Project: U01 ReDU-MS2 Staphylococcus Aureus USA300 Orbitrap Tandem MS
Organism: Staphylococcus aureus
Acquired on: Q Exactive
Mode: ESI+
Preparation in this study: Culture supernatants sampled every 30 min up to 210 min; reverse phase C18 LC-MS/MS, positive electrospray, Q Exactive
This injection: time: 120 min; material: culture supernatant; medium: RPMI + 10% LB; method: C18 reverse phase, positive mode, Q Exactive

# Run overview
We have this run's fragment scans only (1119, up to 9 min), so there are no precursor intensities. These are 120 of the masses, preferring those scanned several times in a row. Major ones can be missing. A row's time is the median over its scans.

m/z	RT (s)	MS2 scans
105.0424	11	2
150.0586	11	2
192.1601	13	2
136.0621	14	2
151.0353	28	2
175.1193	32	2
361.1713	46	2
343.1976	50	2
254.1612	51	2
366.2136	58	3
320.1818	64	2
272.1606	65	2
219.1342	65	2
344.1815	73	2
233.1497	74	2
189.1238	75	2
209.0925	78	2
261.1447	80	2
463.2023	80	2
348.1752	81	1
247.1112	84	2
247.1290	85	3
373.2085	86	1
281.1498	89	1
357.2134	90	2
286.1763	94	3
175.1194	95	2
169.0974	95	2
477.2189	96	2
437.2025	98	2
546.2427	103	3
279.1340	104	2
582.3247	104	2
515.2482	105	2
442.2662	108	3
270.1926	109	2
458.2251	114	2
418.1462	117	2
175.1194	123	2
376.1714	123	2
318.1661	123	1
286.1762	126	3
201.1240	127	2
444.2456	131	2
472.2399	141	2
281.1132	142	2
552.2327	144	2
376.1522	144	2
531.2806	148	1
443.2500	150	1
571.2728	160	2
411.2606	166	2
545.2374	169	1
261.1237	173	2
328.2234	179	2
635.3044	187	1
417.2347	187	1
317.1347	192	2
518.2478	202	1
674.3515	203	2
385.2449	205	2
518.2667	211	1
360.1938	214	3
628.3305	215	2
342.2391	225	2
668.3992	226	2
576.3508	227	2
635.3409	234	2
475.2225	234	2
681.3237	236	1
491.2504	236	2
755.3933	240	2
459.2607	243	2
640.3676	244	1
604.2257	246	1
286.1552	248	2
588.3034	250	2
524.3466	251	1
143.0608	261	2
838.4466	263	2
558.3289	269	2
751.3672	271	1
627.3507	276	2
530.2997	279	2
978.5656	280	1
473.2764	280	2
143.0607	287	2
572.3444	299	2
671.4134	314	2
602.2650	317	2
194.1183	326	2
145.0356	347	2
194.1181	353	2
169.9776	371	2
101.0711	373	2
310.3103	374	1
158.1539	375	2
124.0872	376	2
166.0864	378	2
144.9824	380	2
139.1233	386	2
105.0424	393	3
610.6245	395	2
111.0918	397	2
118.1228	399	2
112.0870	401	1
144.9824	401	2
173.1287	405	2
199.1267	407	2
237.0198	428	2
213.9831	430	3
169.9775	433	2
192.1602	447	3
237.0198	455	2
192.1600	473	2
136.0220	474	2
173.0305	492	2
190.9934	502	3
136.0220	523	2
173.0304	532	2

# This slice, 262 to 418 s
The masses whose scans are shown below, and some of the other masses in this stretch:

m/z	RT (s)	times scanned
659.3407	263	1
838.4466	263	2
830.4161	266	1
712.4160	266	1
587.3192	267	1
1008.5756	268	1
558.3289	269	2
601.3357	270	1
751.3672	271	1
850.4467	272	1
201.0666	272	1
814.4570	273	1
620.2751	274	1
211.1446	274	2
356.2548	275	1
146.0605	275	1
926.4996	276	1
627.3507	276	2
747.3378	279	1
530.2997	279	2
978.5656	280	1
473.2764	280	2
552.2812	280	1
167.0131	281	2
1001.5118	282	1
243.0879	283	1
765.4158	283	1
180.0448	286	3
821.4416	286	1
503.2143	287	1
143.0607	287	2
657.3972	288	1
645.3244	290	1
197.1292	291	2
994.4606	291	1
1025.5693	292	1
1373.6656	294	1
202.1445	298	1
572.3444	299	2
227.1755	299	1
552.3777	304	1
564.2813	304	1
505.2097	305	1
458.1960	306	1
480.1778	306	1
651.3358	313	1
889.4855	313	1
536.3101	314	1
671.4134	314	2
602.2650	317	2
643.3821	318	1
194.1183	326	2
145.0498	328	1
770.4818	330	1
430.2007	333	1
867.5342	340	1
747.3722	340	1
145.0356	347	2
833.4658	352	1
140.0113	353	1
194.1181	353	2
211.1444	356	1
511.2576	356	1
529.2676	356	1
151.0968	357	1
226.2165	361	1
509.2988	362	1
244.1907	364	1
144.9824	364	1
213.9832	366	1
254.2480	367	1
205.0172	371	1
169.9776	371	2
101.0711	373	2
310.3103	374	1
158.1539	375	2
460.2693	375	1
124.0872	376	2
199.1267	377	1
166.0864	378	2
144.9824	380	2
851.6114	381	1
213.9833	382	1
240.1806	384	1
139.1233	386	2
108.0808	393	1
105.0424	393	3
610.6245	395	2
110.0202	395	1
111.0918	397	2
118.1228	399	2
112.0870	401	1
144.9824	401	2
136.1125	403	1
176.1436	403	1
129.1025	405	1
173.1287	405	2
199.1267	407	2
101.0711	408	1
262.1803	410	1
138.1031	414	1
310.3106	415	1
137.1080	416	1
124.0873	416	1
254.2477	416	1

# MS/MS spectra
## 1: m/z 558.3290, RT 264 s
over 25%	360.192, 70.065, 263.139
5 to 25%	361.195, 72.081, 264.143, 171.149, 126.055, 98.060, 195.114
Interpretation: Peaks explained: 360.192 C19H26N3O4+, 263.139 C14H19N2O3+, 72.081 C4H10N+, 70.065 C4H8N+. [M+H]+ of C29H43N5O6; probably CC(C)C(N)C(=O)NC(C(=O)N1CCCC1C(=O)N1CCCC1C(=O)NC(Cc1ccccc1)C(=O)O)C(C)C or a near isomer. Estimated probability 0.79.

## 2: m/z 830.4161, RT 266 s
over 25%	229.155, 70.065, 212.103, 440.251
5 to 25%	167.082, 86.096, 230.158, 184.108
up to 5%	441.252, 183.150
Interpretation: By mass alone: 167.082 C8H11N2O2+, 86.096 C5H12N+, 70.065 C4H8N+. Possible markers: 70.065 (proline immonium). Formula: undetermined. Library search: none.

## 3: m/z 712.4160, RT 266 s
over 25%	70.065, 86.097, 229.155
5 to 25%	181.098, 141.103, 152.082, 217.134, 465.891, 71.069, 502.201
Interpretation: By mass alone: 141.103 C7H13N2O+, 86.097 C5H12N+, 70.065 C4H8N+. Possible markers: 86.097 (leucine or isoleucine immonium), 70.065 (proline immonium). Formula: undetermined. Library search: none.

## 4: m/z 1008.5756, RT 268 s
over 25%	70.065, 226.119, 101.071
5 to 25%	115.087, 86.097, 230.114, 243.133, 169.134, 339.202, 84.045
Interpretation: Fragments: 226.119 C10H16N3O3+, 115.087 C5H11N2O+, 101.071 C4H9N2O+, 70.065 C4H8N+. Ion C46H78N11O14+, likely [M+H]+ of C46H77N11O14; structure open. Estimated probability 0.85.
Possible structures for C46H77N11O14 [M+H]+ (probability):
CCC(C)C(NC(=O)C(CCC(=O)O)NC(=O)C(CC(C)C)NC(=O)C(CCC(N)=O)NC(=O)C1CCCN1C(=O)C(N)C(C)C)C(=O)NC(C(=O)N1CCCC1C(=O)NC(CC(N)=O)C(=O)O)C(C)C 27%
not listed 73%

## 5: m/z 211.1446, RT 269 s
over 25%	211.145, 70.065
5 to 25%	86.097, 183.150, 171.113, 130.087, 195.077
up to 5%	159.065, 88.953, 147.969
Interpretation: Precursor loses CO to 183.150. Fragment formulas: 183.150 C10H19N2O+, 171.113 C8H15N2O2+, 130.087 C6H12NO2+, 86.097 C5H12N+, 70.065 C4H8N+. [M+H]+ of C11H18N2O2; a weak lead is Cyclo(proline-leucine), CC(C)CC1NC(=O)C2CCCN2C1=O or something close to it. Estimated probability 0.58.

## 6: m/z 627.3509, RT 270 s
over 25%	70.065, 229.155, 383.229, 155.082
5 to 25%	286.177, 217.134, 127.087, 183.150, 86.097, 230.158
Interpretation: [M+H]+ of C32H46N6O7; probably Isoleucine, L-prolyl-phenylalanyl-prolylglycyl-prolyl-, CCC(C)C(NC(=O)C1CCCN1C(=O)CNC(=O)C1CCCN1C(=O)C(Cc1ccccc1)NC(=O)C1CCCN1)C(=O)O or a near isomer. Estimated probability 0.73.

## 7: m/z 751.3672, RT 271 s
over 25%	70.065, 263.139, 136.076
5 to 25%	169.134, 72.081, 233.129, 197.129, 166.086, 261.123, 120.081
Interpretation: Peaks explained: 263.139 C14H19N2O3+, 233.129 C13H17N2O2+, 169.134 C9H17N2O+, 136.076 C8H10NO+, 72.081 C4H10N+, 70.065 C4H8N+. [M+H]+ of C38H50N6O10; a weak lead is CC(C)C(NC(=O)C1CCCN1C(=O)C(N)Cc1ccc(O)cc1)C(=O)NC(CCC(=O)O)C(=O)N1CCCC1C(=O)NC(Cc1ccccc1)C(=O)O or something close to it. Estimated probability 0.63. Likely class: Carboxylic acids and derivatives.

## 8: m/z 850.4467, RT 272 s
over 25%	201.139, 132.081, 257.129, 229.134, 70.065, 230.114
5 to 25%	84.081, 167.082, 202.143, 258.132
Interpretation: Assigned product ions: 257.129 C15H17N2O2+, 229.134 C14H17N2O+, 201.139 C13H17N2+, 132.081 C9H10N+. Best ion formula, uncertain: C42H60N9O10+. Estimated probability 0.51.

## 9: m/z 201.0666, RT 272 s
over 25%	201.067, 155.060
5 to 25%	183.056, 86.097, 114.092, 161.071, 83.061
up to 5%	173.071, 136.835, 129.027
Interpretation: Precursor loses H2O to 183.056, CO to 173.071, CH2O2 to 155.060. Assigned product ions: 183.056 C11H7N2O+, 173.071 C10H9N2O+, 155.060 C10H7N2+. Best ion formula, uncertain: C11H9N2O2+. Estimated probability 0.89.
Possible structures for C11H8N2O2 [M+H]+ (probability):
demethylaaptamine, O=c1cc2cc[nH]c3cc[nH]c(c1O)c23 16%
not listed 84%

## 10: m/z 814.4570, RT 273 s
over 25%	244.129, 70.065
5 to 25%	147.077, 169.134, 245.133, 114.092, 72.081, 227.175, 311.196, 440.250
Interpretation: Assigned product ions: 244.129 C10H18N3O4+, 147.077 C5H11N2O3+, 70.065 C4H8N+. Best ion formula, uncertain: C37H64N7O13+. Estimated probability 0.80.

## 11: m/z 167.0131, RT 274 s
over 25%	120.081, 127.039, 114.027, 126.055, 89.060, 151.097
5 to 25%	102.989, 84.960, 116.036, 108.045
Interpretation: Formula: undetermined. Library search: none.

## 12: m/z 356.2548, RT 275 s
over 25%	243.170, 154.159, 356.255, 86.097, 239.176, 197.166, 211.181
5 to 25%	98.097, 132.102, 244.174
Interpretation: Fragments: 243.170 C12H23N2O3+, 154.159 C10H20N+. Ion C18H34N3O4+, likely [M+H]+ of C18H33N3O4; structure open. Estimated probability 0.79.

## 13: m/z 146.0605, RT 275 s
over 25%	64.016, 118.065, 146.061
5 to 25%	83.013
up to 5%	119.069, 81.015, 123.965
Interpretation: Precursor loses CO to 118.065. Ion formula C9H8NO+; adduct and structure open. Much of the strong signal is not assigned to this ion.

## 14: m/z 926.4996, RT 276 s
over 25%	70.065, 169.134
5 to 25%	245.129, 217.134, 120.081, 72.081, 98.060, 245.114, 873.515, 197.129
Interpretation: Fragments: 245.129 C14H17N2O2+, 217.134 C13H17N2O+, 169.134 C9H17N2O+, 120.081 C8H10N+, 72.081 C4H10N+, 70.065 C4H8N+. [M+H]+ of C45H67N9O12; a weak lead is CCC(C)C(NC(=O)C(Cc1ccccc1)NC(=O)C1CCCN1C(=O)C1CCCN1C(=O)C(N)C(C)C)C(=O)NC(CCC(N)=O)C(=O)N1CCCC1C(=O)NC(CCC(=O)O)C(=O)O or something close to it. Estimated probability 0.52.
Possible structures for C45H67N9O12 [M+H]+ (probability):
CCC(C)C(NC(=O)C(Cc1ccccc1)NC(=O)C1CCCN1C(=O)C1CCCN1C(=O)C(N)C(C)C)C(=O)NC(CCC(N)=O)C(=O)N1CCCC1C(=O)NC(CCC(=O)O)C(=O)O 15%
CC(C)CC(NC(=O)C(Cc1ccccc1)NC(=O)C1CCCN1C(=O)C1CCCN1C(=O)C(N)C(C)C)C(=O)NC(CCC(N)=O)C(=O)N1CCCC1C(=O)NC(CCC(=O)O)C(=O)O (in silico) 4%
not listed 81%

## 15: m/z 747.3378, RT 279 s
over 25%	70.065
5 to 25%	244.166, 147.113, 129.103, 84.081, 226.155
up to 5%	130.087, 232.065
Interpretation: Assigned product ions: 244.166 C11H22N3O3+, 70.065 C4H8N+. Best ion formula, uncertain: C35H51N6O10S+. Estimated probability 0.59.

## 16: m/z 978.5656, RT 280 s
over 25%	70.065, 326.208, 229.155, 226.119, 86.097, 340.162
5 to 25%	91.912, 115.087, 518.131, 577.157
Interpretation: Fragments: 326.208 C16H28N3O4+, 229.155 C11H21N2O3+, 70.065 C4H8N+. Best ion formula, uncertain: C45H76N11O13+. Estimated probability 0.59.

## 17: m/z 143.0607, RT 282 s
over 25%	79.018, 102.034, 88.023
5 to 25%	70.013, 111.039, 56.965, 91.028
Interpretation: By mass alone: 102.034 C7H4N+. Formula: undetermined. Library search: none.

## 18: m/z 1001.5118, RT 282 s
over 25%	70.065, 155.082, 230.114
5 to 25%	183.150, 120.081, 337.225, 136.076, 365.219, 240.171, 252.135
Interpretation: Fragment formulas: 230.114 C9H16N3O4+, 155.082 C7H11N2O2+, 70.065 C4H8N+. [M+H]+ of C50H68N10O12; a weak lead is CCC(C)C(NC(=O)C1CCCN1C(=O)CNC(=O)C1CCCN1C(=O)C(Cc1ccccc1)NC(=O)C1CCCN1C(=O)C(N)Cc1ccc(O)cc1)C(=O)N1CCCC1C(=O)NC(CC(N)=O)C(=O)O or something close to it. Estimated probability 0.51.
Possible structures for C50H68N10O12 [M+H]+ (probability):
CCC(C)C(NC(=O)C1CCCN1C(=O)CNC(=O)C1CCCN1C(=O)C(Cc1ccccc1)NC(=O)C1CCCN1C(=O)C(N)Cc1ccc(O)cc1)C(=O)N1CCCC1C(=O)NC(CC(N)=O)C(=O)O 41%
not listed 59%

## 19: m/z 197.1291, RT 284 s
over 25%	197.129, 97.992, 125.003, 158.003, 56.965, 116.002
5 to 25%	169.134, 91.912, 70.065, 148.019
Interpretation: Precursor loses CO to 169.134. Best ion formula, uncertain: C10H17N2O2+. Possibly formed in the source. Much of the strong signal is not assigned to this ion.

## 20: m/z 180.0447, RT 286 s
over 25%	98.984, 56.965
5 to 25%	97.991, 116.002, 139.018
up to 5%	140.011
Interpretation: Probably not a sample metabolite as such: calcium adduct ion, CaC6H10N3O+. Estimated probability 0.73.

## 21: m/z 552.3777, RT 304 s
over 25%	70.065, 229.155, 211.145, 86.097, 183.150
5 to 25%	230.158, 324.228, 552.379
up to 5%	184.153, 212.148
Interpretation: Assigned ions: 324.228 C17H30N3O3+, 229.155 C11H21N2O3+, 211.145 C11H19N2O2+, 183.150 C10H19N2O+, 86.097 C5H12N+, 70.065 C4H8N+. Ion C28H50N5O6+, likely [M+H]+ of C28H49N5O6; structure open. Estimated probability 0.93.
Possible structures for C28H49N5O6 [M+H]+ (probability):
CC(C)CC(N)C(=O)N1CCCC1C(=O)NC(CC(C)C)C(=O)N1CCCC1C(=O)NC(CC(C)C)C(=O)O 23%
CCC(C)C(N)C(=O)N1CCCC1C(=O)NC(C(=O)N1CCCC1C(=O)NC(C(=O)O)C(C)CC)C(C)CC (in silico) 8%
not listed 69%

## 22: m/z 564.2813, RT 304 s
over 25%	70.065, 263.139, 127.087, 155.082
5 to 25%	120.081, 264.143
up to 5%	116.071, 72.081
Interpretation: Peaks explained: 263.139 C14H19N2O3+, 127.087 C6H11N2O+, 70.065 C4H8N+. Ion formula C30H38N5O6+; adduct and structure open. Estimated probability 1.00.

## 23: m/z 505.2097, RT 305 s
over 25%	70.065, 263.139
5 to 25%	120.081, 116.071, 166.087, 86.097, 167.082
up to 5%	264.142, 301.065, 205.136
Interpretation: Peaks explained: 263.139 C14H19N2O3+, 70.065 C4H8N+. Ion C24H33N4O6S+, likely [M+H]+ of C24H32N4O6S; structure open. Estimated probability 0.90.

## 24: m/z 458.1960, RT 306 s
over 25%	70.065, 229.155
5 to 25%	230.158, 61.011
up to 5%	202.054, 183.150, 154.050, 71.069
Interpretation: Peaks explained: 229.155 C11H21N2O3+, 202.054 C8H12NO3S+, 183.150 C10H19N2O+, 154.050 C7H8NO3+, 70.065 C4H8N+, 61.011 C2H5S+. Ion formula C20H32N3O7S+; adduct and structure open. Estimated probability 0.99. Likely class: Carboxylic acids and derivatives.

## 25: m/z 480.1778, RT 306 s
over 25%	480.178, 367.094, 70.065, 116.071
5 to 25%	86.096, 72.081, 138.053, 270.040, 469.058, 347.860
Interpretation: Ion C20H31N3NaO7S+, likely [M+Na]+ of C20H31N3O7S; structure open. Another ion of the same compound would help confirm this. Estimated probability 0.92.

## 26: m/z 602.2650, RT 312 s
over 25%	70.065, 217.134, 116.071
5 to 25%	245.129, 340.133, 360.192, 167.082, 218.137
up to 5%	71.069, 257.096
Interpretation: Assigned product ions: 340.133 C15H22N3O4S+, 245.129 C14H17N2O2+, 217.134 C13H17N2O+, 167.082 C8H11N2O2+, 116.071 C5H10NO2+, 70.065 C4H8N+. Ion C29H40N5O7S+, likely [M+H]+ of C29H39N5O7S; structure open. Estimated probability 0.99.
Possible structures for C29H39N5O7S [M+H]+ (probability):
CSCCC(NC(=O)C1CCC(=O)N1)C(=O)N1CCCC1C(=O)NC(Cc1ccccc1)C(=O)N1CCCC1C(=O)O (in silico) 21%
not listed 79%

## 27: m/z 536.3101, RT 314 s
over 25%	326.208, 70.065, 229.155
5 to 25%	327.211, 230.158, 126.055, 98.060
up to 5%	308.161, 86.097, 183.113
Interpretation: Peaks explained: 326.208 C16H28N3O4+, 229.155 C11H21N2O3+, 70.065 C4H8N+. Ion C26H42N5O7+, likely [M+H]+ of C26H41N5O7; structure open. Estimated probability 0.99.
Possible structures for C26H41N5O7 [M+H]+ (probability):
CC(C)CC(NC(=O)C1CCCN1C(=O)C1CCCN1C(=O)C(NC(=O)C1CCC(=O)N1)C(C)C)C(=O)O (in silico) 8%
CCC(C)C(NC(=O)C1CCCN1C(=O)C1CCCN1C(=O)C(NC(=O)C1CCC(=O)N1)C(C)C)C(=O)O (in silico) 5%
not listed 87%

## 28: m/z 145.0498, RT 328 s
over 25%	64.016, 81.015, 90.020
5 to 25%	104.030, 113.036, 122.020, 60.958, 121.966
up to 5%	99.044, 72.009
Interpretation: Ion formula C6H9O4+; adduct and structure open. Much of the strong signal is not assigned to this ion.

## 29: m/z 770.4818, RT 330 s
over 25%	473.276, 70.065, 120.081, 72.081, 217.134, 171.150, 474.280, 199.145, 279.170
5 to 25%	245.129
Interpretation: Fragments: 473.276 C25H37N4O5+, 120.081 C8H10N+, 72.081 C4H10N+, 70.065 C4H8N+. Ion C40H64N7O8+, likely [M+H]+ of C40H63N7O8; structure open. Estimated probability 0.85.
Possible structures for C40H63N7O8 [M+H]+ (probability):
CC(C)CC(NC(=O)C(Cc1ccccc1)NC(=O)C1CCCN1C(=O)C1CCCN1C(=O)C(NC(=O)C(NC(=O)C(N)C(C)C)C(C)C)C(C)C)C(=O)O (in silico) 13%
CCC(C)C(NC(=O)C(Cc1ccccc1)NC(=O)C1CCCN1C(=O)C1CCCN1C(=O)C(NC(=O)C(NC(=O)C(N)C(C)C)C(C)C)C(C)C)C(=O)O (in silico) 3%
not listed 84%

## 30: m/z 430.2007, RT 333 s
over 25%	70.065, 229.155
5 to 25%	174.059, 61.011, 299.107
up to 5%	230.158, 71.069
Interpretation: Fragments: 229.155 C11H21N2O3+, 174.059 C7H12NO2S+, 70.065 C4H8N+. Ion C19H32N3O6S+, likely [M+H]+ of C19H31N3O6S; structure open. Estimated probability 0.97.

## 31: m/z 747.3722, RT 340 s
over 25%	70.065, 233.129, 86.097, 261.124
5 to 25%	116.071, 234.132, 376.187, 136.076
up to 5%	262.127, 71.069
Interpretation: Fragments: 233.129 C13H17N2O2+, 86.097 C5H12N+, 70.065 C4H8N+. Ion formula C39H51N6O9+; adduct and structure open. Estimated probability 0.98.

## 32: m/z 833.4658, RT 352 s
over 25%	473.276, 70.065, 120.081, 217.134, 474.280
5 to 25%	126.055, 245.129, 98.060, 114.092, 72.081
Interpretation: By mass alone: 126.055 C6H8NO2+, 120.081 C8H10N+, 114.092 C6H12NO+, 98.060 C5H8NO+, 70.065 C4H8N+. Possible markers: 120.081 (phenylalanine immonium), 70.065 (proline immonium). Formula: undetermined. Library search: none.

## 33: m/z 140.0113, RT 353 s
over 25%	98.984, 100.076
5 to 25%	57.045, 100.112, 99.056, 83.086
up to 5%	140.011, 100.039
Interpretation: Formula: undetermined. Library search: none.

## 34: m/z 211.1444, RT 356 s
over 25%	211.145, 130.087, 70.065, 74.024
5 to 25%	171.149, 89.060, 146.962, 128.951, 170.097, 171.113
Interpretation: Ion formula C11H19N2O2+; adduct and structure open. Estimated probability 0.97.
Possible structures for C11H18N2O2 [M+H]+ (probability):
Cyclo(proline-leucine), CC(C)CC1NC(=O)C2CCCN2C1=O 10%
not listed 90%

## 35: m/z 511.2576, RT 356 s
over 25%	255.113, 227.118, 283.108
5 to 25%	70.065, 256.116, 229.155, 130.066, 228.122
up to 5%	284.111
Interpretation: Ion C27H35N4O6+, likely [M+H]+ of C27H34N4O6; structure open. Estimated probability 0.95.

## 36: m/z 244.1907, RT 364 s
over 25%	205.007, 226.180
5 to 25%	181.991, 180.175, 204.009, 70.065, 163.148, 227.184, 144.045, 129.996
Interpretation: Precursor loses H2O to 226.180, CH2O2 + H2O to 180.175. Fragments: 226.180 C13H24NO2+, 180.175 C12H22N+, 163.148 C12H19+, 70.065 C4H8N+. Ion C13H26NO3+, likely [M+H]+ of C13H25NO3; structure open. Much of the strong signal is not assigned to this ion.

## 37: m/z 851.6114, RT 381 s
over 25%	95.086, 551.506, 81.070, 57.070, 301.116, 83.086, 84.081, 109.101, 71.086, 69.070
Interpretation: Peaks explained: 95.086 C7H11+, 81.070 C6H9+, 57.070 C4H9+. Best ion formula, uncertain: C44H88N2O11P+. Estimated probability 0.60.
Possible structures for C44H87N2O11P [M+H]+ (probability):
CCCCCCCCCCCCCCCCC(=O)OCC(COP(=O)(O)OCC(O)COC(=O)C(N)CCCCN)OC(=O)CCCCCCCCCCCCCC 17%
CCC(C)CCCCCCCCCCCCC(=O)OCC(COP(=O)(O)OCC(O)COC(=O)C(N)CCCCN)OC(=O)CCCCCCCCCCC(C)CC 9%
CCCCCCCCCCCCCCCCC(=O)OC(COC(=O)CCCCCCCCCCCCCC)COP(=O)(O)OCC(O)COC(=O)C(N)CCCCN (in silico) 4%
CCCCCCCCCCCCCCCC(=O)OCC(COP(=O)(O)OCC(O)COC(=O)C(N)CCCCN)OC(=O)CCCCCCCCCCCCCCC 4%
not listed 66%

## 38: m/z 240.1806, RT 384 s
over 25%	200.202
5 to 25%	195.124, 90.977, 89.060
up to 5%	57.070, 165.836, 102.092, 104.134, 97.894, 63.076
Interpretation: Precursor loses C2H7N to 195.124. Formula: undetermined. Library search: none.

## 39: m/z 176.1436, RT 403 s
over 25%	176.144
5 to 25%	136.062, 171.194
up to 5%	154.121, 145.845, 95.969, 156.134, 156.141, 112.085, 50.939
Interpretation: Best ion formula, uncertain: C12H18N+.

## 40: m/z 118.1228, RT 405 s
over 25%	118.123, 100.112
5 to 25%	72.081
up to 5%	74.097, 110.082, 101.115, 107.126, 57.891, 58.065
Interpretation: Precursor loses H2O to 100.112, C2H6O to 72.081. Assigned ions: 100.112 C6H14N+, 74.097 C4H12N+, 72.081 C4H10N+. Likely N,N-Diethylethanolamine, CCN(CC)CCO (C6H15NO, [M+H]+). Estimated probability 0.88.
Possible structures for C6H15NO [M+H]+ (probability):
N,N-Diethylethanolamine, CCN(CC)CCO 88%
not listed 12%

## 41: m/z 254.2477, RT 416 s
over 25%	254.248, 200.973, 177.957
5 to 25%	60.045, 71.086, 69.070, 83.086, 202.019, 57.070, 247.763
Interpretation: Ion formula C16H32NO+; adduct and structure open. This scan alone may not settle the call.

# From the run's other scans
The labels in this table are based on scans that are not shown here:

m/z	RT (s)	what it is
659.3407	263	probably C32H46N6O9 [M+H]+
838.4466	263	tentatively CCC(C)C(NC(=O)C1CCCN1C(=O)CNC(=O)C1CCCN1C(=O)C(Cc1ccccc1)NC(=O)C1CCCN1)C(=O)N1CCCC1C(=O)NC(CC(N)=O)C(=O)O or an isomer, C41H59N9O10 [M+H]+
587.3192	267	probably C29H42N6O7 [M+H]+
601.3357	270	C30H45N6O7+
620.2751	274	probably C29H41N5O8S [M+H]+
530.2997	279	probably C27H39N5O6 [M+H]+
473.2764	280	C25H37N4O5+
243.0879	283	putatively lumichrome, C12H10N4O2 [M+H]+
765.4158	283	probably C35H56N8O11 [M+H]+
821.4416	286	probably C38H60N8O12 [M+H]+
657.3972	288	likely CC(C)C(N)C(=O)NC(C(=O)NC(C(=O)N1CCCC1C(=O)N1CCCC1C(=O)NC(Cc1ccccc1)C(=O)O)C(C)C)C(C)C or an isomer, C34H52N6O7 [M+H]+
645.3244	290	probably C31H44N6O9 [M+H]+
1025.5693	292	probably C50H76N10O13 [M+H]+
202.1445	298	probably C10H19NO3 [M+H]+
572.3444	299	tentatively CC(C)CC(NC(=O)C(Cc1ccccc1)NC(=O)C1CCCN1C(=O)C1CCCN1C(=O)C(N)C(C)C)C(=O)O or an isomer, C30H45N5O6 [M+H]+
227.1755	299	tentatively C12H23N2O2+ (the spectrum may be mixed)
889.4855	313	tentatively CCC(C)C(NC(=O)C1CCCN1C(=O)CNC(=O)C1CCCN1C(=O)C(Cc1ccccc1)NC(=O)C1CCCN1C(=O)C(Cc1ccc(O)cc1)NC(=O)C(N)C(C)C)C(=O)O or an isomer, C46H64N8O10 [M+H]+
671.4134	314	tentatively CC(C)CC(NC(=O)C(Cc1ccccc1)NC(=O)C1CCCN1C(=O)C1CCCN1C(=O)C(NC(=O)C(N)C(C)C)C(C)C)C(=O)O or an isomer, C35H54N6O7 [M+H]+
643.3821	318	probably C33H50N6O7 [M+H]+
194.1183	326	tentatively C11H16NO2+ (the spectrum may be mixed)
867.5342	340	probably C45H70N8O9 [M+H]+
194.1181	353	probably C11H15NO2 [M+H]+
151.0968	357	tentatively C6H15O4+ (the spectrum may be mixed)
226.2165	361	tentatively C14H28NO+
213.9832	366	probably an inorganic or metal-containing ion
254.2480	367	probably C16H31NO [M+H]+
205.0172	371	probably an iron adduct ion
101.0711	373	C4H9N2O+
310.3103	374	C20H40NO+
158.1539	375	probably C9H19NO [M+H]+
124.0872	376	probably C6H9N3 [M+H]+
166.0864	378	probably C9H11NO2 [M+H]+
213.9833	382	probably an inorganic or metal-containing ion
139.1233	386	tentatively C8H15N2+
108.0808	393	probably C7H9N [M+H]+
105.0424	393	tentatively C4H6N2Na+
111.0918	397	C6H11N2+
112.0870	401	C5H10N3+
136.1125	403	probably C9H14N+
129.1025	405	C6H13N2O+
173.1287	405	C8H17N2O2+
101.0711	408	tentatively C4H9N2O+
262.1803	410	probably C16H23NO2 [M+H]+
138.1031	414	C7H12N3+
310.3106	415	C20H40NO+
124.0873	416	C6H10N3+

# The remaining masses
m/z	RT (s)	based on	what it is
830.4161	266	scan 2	unassigned
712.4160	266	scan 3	unassigned
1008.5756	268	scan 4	probably C46H77N11O14 [M+H]+
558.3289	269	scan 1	likely CC(C)C(N)C(=O)NC(C(=O)N1CCCC1C(=O)N1CCCC1C(=O)NC(Cc1ccccc1)C(=O)O)C(C)C or an isomer, C29H43N5O6 [M+H]+
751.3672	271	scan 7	tentatively CC(C)C(NC(=O)C1CCCN1C(=O)C(N)Cc1ccc(O)cc1)C(=O)NC(CCC(=O)O)C(=O)N1CCCC1C(=O)NC(Cc1ccccc1)C(=O)O or an isomer, C38H50N6O10 [M+H]+
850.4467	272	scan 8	tentatively C42H60N9O10+
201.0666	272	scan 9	tentatively C11H9N2O2+
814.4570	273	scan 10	tentatively C37H64N7O13+
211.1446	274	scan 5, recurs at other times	tentatively Cyclo(proline-leucine) or an isomer, C11H18N2O2 [M+H]+ (perhaps background, or a peak's tail)
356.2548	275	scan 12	probably C18H33N3O4 [M+H]+
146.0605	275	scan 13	probably C9H8NO+ (the spectrum may be mixed)
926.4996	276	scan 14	tentatively CCC(C)C(NC(=O)C(Cc1ccccc1)NC(=O)C1CCCN1C(=O)C1CCCN1C(=O)C(N)C(C)C)C(=O)NC(CCC(N)=O)C(=O)N1CCCC1C(=O)NC(CCC(=O)O)C(=O)O or an isomer, C45H67N9O12 [M+H]+
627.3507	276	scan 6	likely Isoleucine, L-prolyl-phenylalanyl-prolylglycyl-prolyl- or an isomer, C32H46N6O7 [M+H]+
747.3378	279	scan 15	tentatively C35H51N6O10S+
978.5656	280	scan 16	tentatively C45H76N11O13+
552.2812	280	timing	probably [M+Na]+ of the molecule that gives 530.2997 (C27H39N5O6)
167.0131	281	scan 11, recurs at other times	unassigned (perhaps background, or a peak's tail)
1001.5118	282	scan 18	tentatively CCC(C)C(NC(=O)C1CCCN1C(=O)CNC(=O)C1CCCN1C(=O)C(Cc1ccccc1)NC(=O)C1CCCN1C(=O)C(N)Cc1ccc(O)cc1)C(=O)N1CCCC1C(=O)NC(CC(N)=O)C(=O)O or an isomer, C50H68N10O12 [M+H]+
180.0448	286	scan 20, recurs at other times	probably a calcium adduct ion (perhaps background, or a peak's tail)
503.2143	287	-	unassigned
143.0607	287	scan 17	unassigned
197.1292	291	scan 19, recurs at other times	tentatively C10H17N2O2+ (the spectrum may be mixed) (perhaps background, or a peak's tail)
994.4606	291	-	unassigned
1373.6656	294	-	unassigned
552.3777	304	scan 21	probably C28H49N5O6 [M+H]+
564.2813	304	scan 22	C30H38N5O6+
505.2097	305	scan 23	probably C24H32N4O6S [M+H]+
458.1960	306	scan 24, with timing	probably [M+H]+ of the molecule that gives 480.1778 (C20H31N3O7S)
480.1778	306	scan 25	probably C20H31N3O7S [M+Na]+
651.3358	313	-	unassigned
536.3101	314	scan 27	probably C26H41N5O7 [M+H]+
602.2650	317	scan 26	probably C29H39N5O7S [M+H]+
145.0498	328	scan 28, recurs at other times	probably C6H9O4+ (the spectrum may be mixed) (perhaps background, or a peak's tail)
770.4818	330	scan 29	probably C40H63N7O8 [M+H]+
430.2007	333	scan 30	probably C19H31N3O6S [M+H]+
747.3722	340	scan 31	C39H51N6O9+
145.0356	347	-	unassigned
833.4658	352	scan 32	unassigned
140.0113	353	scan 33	unassigned
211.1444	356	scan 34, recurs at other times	C11H19N2O2+ (perhaps background, or a peak's tail)
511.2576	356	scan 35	probably C27H34N4O6 [M+H]+
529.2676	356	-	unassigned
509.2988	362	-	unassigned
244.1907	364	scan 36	probably C13H25NO3 [M+H]+ (the spectrum may be mixed)
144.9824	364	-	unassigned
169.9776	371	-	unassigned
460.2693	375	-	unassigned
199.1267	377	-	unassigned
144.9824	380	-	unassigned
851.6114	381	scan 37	tentatively C44H88N2O11P+
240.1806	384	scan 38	unassigned
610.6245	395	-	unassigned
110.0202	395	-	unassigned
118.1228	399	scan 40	likely N,N-Diethylethanolamine, C6H15NO [M+H]+, usually a lab contaminant
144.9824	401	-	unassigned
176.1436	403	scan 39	tentatively C12H18N+
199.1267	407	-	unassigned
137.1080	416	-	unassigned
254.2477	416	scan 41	probably C16H32NO+

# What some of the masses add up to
- At 279 s, 2 masses probably come from one molecule, C27H39N5O6: 530.2997 [M+H]+ and 552.2812 [M+Na]+.
- At 306 s, 2 masses probably come from one molecule, C20H31N3O7S: 480.1778 [M+Na]+ and 458.1960 [M+H]+.